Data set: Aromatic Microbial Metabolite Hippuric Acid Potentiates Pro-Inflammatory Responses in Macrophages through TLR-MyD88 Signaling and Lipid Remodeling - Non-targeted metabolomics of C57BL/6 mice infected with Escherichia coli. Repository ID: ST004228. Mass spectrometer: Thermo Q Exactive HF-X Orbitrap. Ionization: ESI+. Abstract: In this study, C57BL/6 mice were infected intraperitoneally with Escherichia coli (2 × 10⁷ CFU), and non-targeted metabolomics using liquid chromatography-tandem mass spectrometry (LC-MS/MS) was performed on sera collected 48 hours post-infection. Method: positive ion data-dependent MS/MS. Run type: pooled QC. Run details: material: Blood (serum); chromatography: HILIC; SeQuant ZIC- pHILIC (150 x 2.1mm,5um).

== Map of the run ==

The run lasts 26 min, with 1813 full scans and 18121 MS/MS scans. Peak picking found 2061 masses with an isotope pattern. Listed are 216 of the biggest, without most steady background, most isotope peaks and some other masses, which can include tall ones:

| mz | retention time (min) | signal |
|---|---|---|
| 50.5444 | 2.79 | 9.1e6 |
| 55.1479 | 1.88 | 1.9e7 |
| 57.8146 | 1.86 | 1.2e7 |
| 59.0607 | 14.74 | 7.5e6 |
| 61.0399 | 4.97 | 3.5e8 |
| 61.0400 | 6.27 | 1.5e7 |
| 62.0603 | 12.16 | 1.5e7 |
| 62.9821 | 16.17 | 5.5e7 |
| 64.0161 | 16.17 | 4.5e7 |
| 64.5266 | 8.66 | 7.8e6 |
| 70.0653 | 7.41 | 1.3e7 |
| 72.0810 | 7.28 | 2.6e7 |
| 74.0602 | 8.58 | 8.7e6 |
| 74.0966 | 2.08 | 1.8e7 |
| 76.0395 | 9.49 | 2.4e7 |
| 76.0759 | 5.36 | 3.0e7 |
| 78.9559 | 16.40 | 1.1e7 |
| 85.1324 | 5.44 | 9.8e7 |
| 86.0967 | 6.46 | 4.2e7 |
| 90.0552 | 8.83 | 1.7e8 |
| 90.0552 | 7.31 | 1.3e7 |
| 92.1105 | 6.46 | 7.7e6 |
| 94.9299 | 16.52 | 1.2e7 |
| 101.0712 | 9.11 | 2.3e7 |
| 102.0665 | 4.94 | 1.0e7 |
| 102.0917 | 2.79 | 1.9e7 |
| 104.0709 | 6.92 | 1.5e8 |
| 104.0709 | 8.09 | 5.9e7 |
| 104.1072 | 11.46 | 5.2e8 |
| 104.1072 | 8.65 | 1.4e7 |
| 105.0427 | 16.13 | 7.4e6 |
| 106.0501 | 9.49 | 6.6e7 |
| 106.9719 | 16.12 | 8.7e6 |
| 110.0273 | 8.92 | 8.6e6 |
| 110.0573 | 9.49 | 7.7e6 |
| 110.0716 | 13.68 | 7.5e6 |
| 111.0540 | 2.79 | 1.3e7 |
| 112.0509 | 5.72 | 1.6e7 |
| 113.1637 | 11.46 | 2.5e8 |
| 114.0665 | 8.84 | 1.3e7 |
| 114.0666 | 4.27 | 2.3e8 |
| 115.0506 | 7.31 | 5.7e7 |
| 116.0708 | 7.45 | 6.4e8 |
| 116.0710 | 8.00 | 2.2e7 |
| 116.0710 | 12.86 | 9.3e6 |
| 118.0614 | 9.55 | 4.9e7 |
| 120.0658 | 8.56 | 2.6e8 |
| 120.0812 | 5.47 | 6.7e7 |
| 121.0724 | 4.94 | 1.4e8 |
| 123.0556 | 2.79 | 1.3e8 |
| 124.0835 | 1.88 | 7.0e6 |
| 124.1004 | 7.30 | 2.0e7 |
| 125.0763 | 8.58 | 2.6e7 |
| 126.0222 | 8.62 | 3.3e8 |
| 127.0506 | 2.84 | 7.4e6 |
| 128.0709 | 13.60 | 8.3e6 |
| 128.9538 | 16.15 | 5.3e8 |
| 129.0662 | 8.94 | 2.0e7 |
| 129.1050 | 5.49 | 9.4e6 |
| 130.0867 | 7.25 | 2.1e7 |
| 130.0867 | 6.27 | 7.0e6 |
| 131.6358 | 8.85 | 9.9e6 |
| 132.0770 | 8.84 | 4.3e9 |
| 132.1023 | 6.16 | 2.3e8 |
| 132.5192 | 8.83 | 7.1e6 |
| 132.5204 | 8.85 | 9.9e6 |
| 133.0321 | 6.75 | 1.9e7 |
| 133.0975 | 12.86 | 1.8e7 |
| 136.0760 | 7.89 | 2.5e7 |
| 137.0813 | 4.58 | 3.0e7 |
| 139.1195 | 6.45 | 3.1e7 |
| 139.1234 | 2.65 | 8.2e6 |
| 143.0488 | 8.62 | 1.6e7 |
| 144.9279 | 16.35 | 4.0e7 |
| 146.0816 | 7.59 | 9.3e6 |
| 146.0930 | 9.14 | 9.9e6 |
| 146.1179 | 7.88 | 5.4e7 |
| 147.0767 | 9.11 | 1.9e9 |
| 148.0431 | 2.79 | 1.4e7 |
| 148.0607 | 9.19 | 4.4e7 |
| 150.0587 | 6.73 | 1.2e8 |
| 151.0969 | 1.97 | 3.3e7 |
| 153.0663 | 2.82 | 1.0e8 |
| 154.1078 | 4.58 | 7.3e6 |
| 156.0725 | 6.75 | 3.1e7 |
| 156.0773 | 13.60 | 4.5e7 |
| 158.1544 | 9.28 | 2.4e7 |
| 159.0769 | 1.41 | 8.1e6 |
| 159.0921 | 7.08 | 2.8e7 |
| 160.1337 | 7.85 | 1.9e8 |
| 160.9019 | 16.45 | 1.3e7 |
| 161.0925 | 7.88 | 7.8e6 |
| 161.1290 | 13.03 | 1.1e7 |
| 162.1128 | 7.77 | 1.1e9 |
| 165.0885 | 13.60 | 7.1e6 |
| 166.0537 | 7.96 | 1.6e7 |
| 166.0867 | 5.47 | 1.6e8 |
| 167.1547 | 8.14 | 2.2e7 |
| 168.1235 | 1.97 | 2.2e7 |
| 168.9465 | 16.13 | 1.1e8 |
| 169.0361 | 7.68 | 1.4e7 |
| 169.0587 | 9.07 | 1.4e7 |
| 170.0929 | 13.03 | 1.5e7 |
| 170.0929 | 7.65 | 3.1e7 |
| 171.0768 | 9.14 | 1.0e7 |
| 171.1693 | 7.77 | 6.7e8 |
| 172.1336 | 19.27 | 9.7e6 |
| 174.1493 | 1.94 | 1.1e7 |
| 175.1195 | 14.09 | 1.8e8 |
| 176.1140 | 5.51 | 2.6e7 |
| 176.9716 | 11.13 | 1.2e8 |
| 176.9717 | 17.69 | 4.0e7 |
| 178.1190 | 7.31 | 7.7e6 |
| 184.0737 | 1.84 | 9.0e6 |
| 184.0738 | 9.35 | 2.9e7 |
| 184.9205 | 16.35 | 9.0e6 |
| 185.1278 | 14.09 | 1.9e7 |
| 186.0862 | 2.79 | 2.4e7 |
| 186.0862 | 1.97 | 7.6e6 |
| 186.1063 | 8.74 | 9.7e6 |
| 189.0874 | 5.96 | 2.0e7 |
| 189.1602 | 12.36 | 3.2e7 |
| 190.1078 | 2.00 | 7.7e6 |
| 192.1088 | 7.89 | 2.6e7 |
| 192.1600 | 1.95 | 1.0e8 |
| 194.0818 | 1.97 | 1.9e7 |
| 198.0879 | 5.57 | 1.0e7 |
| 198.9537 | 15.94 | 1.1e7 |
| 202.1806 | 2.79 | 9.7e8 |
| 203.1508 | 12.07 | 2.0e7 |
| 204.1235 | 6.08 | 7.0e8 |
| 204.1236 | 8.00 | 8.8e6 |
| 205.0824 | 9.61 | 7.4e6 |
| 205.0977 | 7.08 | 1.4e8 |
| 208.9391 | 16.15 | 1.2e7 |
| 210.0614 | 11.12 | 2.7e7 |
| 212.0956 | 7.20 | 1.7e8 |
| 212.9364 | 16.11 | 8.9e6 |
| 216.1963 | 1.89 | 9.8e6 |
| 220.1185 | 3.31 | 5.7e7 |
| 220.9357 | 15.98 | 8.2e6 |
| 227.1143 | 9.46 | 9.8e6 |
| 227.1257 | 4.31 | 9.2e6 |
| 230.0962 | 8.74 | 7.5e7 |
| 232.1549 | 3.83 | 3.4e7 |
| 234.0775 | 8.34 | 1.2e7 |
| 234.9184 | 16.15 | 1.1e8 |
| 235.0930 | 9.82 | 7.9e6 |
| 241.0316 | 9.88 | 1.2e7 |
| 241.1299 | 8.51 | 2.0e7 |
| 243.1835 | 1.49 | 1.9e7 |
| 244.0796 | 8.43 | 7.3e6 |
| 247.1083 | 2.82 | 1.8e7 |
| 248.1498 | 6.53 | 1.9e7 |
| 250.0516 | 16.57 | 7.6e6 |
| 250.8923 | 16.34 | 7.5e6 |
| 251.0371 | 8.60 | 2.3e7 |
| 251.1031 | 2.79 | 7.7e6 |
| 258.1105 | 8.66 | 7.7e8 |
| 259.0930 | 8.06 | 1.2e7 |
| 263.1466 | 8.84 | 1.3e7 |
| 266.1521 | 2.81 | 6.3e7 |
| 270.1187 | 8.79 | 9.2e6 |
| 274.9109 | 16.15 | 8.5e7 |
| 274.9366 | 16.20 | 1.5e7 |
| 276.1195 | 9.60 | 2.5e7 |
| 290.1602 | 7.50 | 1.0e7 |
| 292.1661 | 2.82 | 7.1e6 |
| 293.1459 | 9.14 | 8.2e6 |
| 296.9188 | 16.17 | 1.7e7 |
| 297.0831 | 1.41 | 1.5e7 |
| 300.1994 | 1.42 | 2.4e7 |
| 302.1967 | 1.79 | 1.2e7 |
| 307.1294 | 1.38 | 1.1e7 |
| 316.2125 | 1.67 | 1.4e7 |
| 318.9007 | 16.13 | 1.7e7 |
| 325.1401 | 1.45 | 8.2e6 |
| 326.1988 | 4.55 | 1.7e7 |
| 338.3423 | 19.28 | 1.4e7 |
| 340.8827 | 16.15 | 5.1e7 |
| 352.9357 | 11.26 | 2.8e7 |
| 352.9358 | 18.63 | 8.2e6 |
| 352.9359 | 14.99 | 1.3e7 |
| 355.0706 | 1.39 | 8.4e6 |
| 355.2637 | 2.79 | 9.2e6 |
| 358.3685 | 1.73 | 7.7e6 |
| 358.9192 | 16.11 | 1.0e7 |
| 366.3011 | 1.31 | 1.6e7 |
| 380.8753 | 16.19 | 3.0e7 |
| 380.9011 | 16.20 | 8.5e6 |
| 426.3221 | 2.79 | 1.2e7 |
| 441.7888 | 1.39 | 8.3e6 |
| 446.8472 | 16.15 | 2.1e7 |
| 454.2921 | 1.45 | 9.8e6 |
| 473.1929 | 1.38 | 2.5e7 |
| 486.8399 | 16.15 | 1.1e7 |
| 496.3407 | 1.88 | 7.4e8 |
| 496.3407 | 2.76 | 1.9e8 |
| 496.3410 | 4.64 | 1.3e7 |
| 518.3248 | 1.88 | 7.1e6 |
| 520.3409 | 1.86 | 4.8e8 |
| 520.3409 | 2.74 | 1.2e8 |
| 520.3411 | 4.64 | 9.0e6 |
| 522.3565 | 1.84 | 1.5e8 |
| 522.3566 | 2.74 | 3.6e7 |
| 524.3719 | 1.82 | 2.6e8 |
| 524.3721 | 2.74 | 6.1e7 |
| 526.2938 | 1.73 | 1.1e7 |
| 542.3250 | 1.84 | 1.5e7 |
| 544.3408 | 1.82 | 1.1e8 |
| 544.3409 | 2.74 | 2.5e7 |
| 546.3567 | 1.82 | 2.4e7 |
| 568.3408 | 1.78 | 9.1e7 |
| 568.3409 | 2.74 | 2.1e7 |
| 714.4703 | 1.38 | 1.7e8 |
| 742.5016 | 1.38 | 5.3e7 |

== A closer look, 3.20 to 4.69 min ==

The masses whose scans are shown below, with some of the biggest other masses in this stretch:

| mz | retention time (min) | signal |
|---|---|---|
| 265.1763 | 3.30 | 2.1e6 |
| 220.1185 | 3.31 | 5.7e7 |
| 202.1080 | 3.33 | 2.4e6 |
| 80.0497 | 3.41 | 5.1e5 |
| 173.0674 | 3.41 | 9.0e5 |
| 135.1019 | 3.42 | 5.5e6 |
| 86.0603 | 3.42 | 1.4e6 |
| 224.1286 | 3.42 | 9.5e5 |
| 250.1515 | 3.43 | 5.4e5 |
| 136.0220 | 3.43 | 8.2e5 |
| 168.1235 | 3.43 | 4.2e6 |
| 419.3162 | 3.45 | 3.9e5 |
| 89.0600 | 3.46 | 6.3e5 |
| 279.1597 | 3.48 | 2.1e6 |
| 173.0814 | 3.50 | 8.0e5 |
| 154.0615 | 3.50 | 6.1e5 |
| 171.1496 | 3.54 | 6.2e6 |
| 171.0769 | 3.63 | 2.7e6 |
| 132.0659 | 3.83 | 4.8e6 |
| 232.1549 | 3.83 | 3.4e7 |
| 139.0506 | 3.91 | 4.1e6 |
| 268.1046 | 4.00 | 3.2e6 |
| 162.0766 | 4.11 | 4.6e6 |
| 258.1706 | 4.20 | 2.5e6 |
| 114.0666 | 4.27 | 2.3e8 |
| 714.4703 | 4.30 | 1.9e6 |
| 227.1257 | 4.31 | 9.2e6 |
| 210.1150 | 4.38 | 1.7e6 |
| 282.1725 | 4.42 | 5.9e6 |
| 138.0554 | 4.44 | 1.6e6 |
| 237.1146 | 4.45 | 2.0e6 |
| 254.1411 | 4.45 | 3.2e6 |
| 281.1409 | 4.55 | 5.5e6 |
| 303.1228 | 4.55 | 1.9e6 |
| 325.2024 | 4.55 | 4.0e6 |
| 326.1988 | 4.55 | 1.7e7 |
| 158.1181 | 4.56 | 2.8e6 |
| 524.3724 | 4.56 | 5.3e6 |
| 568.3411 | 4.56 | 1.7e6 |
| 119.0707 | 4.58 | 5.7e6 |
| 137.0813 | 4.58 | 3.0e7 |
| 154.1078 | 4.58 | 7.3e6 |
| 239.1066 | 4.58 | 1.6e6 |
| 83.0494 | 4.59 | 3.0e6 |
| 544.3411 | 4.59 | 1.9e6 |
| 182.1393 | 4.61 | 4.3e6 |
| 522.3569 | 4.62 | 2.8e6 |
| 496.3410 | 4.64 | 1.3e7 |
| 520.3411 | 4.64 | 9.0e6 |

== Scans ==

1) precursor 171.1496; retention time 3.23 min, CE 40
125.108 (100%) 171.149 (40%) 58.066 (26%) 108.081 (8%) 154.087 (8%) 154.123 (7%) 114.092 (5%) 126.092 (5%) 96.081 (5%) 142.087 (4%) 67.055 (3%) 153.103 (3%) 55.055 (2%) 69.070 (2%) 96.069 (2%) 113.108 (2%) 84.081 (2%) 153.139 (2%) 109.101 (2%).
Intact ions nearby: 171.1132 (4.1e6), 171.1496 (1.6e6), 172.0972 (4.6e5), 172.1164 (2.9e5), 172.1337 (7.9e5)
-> C9H19N2O+; most likely C9H18N2O as [M+H]+. No structure assigned. Confidence 0.71. The spectrum may be mixed.
Annotated peaks: 58.066: C3H8N+ (C6H11NO lost); 96.081: C6H10N+ (C3H9NO lost); 108.081: C7H10N+; 114.092: C6H12NO+ (C3H7N lost); 125.108: C7H13N2+ (C2H6O lost); 126.092: C7H12NO+ (C2H7N lost); 154.123: C9H16NO+ (NH3 lost); 171.149: precursor

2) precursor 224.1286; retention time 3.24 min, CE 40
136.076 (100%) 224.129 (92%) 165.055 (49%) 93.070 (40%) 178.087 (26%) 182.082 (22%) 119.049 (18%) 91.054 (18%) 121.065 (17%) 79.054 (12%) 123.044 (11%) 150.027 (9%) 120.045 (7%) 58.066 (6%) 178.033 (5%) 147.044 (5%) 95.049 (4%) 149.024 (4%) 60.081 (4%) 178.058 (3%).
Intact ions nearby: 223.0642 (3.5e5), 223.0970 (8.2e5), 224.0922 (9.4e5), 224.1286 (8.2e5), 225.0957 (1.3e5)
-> The ion is C12H18NO3+. Confidence 1.00.
Annotated peaks: 58.066: C3H8N+ (C9H10O3 lost); 79.054: C6H7+ (C6H11NO3 lost); 91.054: C7H7+ (C5H11NO3 lost); 93.070: C7H9+ (C5H9NO3 lost); 119.049: C8H7O+ (C4H11NO2 lost); 120.045: C7H6NO+ (C5H12O2 lost); 121.065: C8H9O+ (C4H9NO2 lost); 123.044: C7H7O2+ (C5H11NO lost); 136.076: C8H10NO+ (C4H8O2 lost); 147.044: C9H7O2+; 165.055: C9H9O3+ (C3H9N lost); 178.087: C10H12NO2+ (C2H6O lost); 182.082: C9H12NO3+ (C3H6 lost); 224.129: precursor

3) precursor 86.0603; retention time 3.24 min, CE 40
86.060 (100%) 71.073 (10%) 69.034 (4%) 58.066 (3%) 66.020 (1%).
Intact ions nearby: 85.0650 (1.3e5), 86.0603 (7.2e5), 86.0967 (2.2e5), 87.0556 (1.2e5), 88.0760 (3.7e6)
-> C4H8NO+; most likely C4H7NO as [M+H]+. No structure assigned.

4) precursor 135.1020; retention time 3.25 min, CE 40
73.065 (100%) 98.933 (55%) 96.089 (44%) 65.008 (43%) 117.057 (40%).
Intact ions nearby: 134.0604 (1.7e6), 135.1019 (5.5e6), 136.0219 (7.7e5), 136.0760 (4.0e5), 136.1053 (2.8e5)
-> C6H15O3+; most likely C6H14O3 as [M+H]+. No structure assigned.

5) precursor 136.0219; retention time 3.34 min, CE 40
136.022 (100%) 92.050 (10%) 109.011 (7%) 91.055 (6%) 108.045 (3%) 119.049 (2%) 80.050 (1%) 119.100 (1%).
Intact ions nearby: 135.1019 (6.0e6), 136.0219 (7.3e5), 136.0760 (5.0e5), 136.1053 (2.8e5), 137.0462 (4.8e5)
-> Ion formula probably C7H6NS+. Confidence 0.83. The spectrum may be mixed.
Annotated peaks: 92.050: C6H6N+ (CS lost); 109.011: C6H5S+ (HCN lost); 136.022: precursor
Chance of each structure: 10% 2,1-benzothiazole, c1ccc2nscc2c1 as [M+H]+; 6% [1,2]thiazolo[2,3-a]pyridin-8-ium, c1cc[n+]2sccc2c1 as [M]+; 3% Phenyl isothiocyanate, S=C=Nc1ccccc1 as [M+H]+; 81% none of these

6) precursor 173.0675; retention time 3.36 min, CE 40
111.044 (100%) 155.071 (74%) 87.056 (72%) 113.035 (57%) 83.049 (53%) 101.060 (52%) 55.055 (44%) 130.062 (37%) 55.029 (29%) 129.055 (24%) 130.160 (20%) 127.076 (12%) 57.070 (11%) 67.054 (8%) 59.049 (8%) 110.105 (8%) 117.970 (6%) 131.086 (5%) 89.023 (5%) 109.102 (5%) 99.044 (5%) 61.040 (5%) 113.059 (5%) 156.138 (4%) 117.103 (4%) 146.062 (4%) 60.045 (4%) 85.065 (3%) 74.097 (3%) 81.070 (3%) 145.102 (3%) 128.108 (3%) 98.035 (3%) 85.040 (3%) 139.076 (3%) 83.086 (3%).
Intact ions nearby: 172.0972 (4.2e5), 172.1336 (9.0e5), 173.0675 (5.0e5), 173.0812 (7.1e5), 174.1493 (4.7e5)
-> Precursor loses HNCO to 130.062. Low-mass fragments fit 129.055 C6H9O3+, 127.076 C7H11O2+, 113.035 C4H5N2O2+, 111.044 C6H7O2+, 101.060 C5H9O2+, 99.044 C5H7O2+, 87.056 C3H7N2O+, 83.049 C5H7O+, 67.054 C5H7+, 57.070 C4H9+, 55.055 C4H7+, 55.029 C2H3N2+. The spectrum may be mixed.

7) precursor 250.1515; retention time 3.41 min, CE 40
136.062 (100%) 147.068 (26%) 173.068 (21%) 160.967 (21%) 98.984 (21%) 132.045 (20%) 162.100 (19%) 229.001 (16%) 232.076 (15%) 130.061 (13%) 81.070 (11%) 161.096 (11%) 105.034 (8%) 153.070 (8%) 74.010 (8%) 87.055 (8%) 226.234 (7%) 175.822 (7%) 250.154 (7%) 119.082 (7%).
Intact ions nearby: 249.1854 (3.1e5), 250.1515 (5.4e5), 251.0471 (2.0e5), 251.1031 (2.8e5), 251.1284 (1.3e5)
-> Tentative formulas, best first: C8H20N5O4+, score 0.14. Low-mass fragments fit 119.082 C4H11N2O2+, 87.055 C3H7N2O+, 81.070 C6H9+.

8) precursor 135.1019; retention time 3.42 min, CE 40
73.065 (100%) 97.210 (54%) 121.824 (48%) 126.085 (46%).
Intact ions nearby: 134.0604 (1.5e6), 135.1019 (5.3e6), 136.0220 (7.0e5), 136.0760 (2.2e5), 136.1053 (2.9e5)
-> The ion is C6H15O3+. This scan alone may not settle the call.

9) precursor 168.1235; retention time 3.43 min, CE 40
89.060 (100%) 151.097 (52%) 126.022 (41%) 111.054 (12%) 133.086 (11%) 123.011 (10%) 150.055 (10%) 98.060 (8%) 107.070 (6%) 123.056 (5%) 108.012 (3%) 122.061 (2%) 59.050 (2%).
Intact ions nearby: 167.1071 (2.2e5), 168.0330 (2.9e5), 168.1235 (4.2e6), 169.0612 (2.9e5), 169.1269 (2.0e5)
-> C6H18NO4+; most likely C6H14O4 as [M+NH4]+. No structure assigned. Confidence 1.00. Likely class: Organooxygen compounds.
Annotated peaks: 89.060: C4H9O2+; 107.070: C4H11O3+ (C2H7NO lost); 133.086: C6H13O3+ (H2O + NH3 lost); 151.097: C6H15O4+ (NH3 lost)
Chance of each structure for C6H14O4 [M+NH4]+: 57% Triethylene glycol, OCCOCCOCCO; 43% none of these

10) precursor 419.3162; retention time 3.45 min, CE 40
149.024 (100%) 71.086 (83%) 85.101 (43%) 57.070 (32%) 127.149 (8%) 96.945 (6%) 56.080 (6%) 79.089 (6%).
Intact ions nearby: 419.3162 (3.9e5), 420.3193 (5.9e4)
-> The ion is C26H43O4+. Confidence 1.00. Likely class: Benzene and substituted derivatives.
Annotated peaks: 57.070: C4H9+; 71.086: C5H11+; 85.101: C6H13+; 127.149: C9H19+; 149.024: C8H5O3+

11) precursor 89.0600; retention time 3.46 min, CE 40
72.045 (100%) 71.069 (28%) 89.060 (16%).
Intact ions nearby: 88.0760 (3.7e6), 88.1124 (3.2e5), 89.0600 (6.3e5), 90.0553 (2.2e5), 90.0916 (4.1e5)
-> Ion formula probably C4H9O2+. Possibly formed in the source.

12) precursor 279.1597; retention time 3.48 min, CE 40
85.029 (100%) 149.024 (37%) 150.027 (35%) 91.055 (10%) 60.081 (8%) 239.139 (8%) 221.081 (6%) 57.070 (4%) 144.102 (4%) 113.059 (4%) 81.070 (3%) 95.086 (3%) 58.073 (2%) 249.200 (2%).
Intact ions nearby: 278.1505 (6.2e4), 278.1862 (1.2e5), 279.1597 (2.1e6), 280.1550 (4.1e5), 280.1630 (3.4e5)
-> C16H23O4+; most likely C16H22O4 as [M+H]+. No structure assigned. Confidence 0.84.
Annotated peaks: 85.029: C4H5O2+ (C12H18O2 lost); 91.055: C7H7+ (C9H16O4 lost); 149.024: C8H5O3+ (C8H18O lost); 221.081: C12H13O4+ (C4H10 lost)

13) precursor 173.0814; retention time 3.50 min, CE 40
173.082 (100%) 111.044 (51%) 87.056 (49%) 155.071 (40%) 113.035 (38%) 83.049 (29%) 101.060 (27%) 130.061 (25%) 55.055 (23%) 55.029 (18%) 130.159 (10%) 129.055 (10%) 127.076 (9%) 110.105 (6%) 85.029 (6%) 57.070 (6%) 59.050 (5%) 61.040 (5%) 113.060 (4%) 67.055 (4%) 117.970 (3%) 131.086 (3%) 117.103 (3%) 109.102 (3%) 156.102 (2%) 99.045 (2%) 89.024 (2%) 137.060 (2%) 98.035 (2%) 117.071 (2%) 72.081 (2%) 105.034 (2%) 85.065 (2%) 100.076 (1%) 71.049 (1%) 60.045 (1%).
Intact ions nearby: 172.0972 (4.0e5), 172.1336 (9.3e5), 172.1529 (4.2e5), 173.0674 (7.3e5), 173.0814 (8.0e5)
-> The ion is C8H13O4+. Possibly formed in the source. Confidence 0.96.
Annotated peaks: 55.055: C4H7+ (C4H6O4 lost); 57.070: C4H9+ (C4H4O4 lost); 59.050: C3H7O+ (C5H6O3 lost); 67.055: C5H7+ (C3H6O4 lost); 83.049: C5H7O+ (C3H6O3 lost); 85.029: C4H5O2+ (C4H8O2 lost); 89.024: C3H5O3+ (C5H8O lost); 99.045: C5H7O2+ (C3H6O2 lost); 101.060: C5H9O2+ (C3H4O2 lost); 111.044: C6H7O2+ (C2H6O2 lost); 113.060: C6H9O2+ (C2H4O2 lost); 127.076: C7H11O2+ (CH2O2 lost); 129.055: C6H9O3+ (C2H4O lost); 137.060: C8H9O2+ (2 H2O lost); 155.071: C8H11O3+ (H2O lost); 173.082: precursor

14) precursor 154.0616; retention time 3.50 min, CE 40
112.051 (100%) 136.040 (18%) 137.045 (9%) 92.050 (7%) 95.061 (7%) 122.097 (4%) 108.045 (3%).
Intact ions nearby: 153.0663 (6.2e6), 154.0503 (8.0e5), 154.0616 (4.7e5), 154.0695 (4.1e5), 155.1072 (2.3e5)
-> C6H8N3O2+; most likely C6H7N3O2 as [M+H]+. No structure assigned. Confidence 0.92.
Annotated peaks: 95.061: C5H7N2+ (CHNO2 lost); 112.051: C4H6N3O+ (C2H2O lost)
Chance of each structure for C6H7N3O2 [M+H]+: 48% N-(2-oxo-1H-pyrimidin-6-yl)acetamide, CC(=O)Nc1ccnc(=O)[nH]1; 52% none of these

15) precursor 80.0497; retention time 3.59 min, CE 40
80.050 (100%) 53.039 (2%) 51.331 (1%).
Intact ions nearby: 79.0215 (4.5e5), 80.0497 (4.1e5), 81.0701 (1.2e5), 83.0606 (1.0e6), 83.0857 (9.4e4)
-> The ion is C5H6N+. Possibly formed in the source. Confidence 0.98.
Annotated peaks: 53.039: C4H5+ (HCN lost); 80.050: precursor

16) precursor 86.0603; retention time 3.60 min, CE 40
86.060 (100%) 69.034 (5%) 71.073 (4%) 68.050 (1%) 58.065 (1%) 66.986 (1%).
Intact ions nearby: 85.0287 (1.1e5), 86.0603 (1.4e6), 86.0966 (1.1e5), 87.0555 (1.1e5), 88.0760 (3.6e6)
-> C4H8NO+; most likely C4H7NO as [M+H]+. No structure assigned. Confidence 0.96.
Annotated peaks: 58.065: C3H8N+ (CO lost); 68.050: C4H6N+ (H2O lost); 69.034: C4H5O+ (NH3 lost); 86.060: precursor

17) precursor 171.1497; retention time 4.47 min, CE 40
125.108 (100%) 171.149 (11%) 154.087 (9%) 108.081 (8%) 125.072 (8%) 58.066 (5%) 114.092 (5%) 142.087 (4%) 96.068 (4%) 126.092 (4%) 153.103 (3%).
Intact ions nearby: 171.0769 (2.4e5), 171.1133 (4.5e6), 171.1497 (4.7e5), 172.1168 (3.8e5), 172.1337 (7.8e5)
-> C9H19N2O+; most likely C9H18N2O as [M+H]+. No structure assigned. Confidence 0.79. The spectrum may be mixed.
Annotated peaks: 58.066: C3H8N+ (C6H11NO lost); 108.081: C7H10N+; 114.092: C6H12NO+ (C3H7N lost); 125.108: C7H13N2+ (C2H6O lost); 171.149: precursor

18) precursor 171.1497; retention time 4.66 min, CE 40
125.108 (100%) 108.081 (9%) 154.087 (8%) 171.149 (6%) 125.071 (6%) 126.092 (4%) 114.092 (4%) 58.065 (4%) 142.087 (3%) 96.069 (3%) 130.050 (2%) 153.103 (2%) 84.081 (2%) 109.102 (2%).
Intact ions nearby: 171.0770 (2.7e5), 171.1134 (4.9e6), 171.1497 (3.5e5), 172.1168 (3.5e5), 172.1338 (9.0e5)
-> C9H19N2O+; most likely C9H18N2O as [M+H]+. No structure assigned. Confidence 0.78. The spectrum may be mixed.
Annotated peaks: 108.081: C7H10N+; 125.108: C7H13N2+ (C2H6O lost); 126.092: C7H12NO+ (C2H7N lost); 171.149: precursor

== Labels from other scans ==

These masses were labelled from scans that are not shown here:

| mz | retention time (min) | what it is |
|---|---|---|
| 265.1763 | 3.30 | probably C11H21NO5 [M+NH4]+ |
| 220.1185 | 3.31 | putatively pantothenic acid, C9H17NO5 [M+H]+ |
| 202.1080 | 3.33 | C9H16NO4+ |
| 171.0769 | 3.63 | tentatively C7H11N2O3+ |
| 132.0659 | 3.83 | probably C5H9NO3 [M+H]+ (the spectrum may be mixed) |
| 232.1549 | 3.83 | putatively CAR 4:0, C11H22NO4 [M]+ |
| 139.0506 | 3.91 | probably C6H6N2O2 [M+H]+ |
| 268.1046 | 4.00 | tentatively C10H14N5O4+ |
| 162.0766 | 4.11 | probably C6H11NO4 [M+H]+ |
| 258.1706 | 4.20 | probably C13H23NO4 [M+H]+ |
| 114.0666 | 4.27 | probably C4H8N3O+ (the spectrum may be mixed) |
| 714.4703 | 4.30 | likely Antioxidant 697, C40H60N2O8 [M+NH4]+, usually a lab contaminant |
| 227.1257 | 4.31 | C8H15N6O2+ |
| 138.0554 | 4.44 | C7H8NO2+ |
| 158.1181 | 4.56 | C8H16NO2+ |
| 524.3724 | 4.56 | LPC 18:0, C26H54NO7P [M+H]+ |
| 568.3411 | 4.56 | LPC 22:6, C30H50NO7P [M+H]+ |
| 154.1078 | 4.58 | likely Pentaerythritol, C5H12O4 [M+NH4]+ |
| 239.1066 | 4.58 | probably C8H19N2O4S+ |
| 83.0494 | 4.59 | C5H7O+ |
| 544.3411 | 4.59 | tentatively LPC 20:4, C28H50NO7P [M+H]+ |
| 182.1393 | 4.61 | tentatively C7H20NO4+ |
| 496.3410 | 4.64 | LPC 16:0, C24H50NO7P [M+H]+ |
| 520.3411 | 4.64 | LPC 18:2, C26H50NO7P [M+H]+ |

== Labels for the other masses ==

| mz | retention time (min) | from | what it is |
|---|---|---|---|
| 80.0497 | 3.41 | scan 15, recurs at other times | probably C5H6N+ (perhaps background, or a peak's tail) |
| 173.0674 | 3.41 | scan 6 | unknown |
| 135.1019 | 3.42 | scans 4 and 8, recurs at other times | probably C6H14O3 [M+H]+ (perhaps background, or a peak's tail) |
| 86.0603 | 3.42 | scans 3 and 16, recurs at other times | probably C4H7NO [M+H]+ (perhaps background, or a peak's tail) |
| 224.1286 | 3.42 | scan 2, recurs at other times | C12H18NO3+ (perhaps background, or a peak's tail) |
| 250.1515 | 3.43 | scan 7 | unknown |
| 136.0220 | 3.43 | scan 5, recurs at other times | tentatively C7H6NS+ (the spectrum may be mixed) (perhaps background, or a peak's tail) |
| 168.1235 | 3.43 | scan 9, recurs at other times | probably C6H14O4 [M+NH4]+ (perhaps background, or a peak's tail) |
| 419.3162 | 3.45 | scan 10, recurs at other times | C26H43O4+ (perhaps background, or a peak's tail) |
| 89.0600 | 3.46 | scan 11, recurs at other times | tentatively C4H9O2+ (perhaps background, or a peak's tail) |
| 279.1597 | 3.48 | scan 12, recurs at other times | probably C16H22O4 [M+H]+ (perhaps background, or a peak's tail) |
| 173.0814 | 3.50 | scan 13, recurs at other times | C8H13O4+ (perhaps background, or a peak's tail) |
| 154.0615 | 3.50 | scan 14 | probably C6H7N3O2 [M+H]+ |
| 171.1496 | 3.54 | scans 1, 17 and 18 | probably C9H18N2O [M+H]+ (the spectrum may be mixed) |
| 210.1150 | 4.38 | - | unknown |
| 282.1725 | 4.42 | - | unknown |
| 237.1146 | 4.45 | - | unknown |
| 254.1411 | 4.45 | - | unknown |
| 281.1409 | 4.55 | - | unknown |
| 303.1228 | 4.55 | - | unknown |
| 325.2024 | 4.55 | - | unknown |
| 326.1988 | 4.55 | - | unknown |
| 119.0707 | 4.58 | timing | probably [M+H-H2O]+ of the molecule that gives 154.1078 (likely Pentaerythritol) |
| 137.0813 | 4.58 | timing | probably [M+H]+ of the molecule that gives 154.1078 (likely Pentaerythritol) |
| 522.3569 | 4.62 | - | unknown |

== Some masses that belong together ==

- At 4.58 min, 3 masses probably come from one molecule, likely Pentaerythritol (C5H12O4): 154.1078 [M+NH4]+, 137.0813 [M+H]+ and 119.0707 [M+H-H2O]+.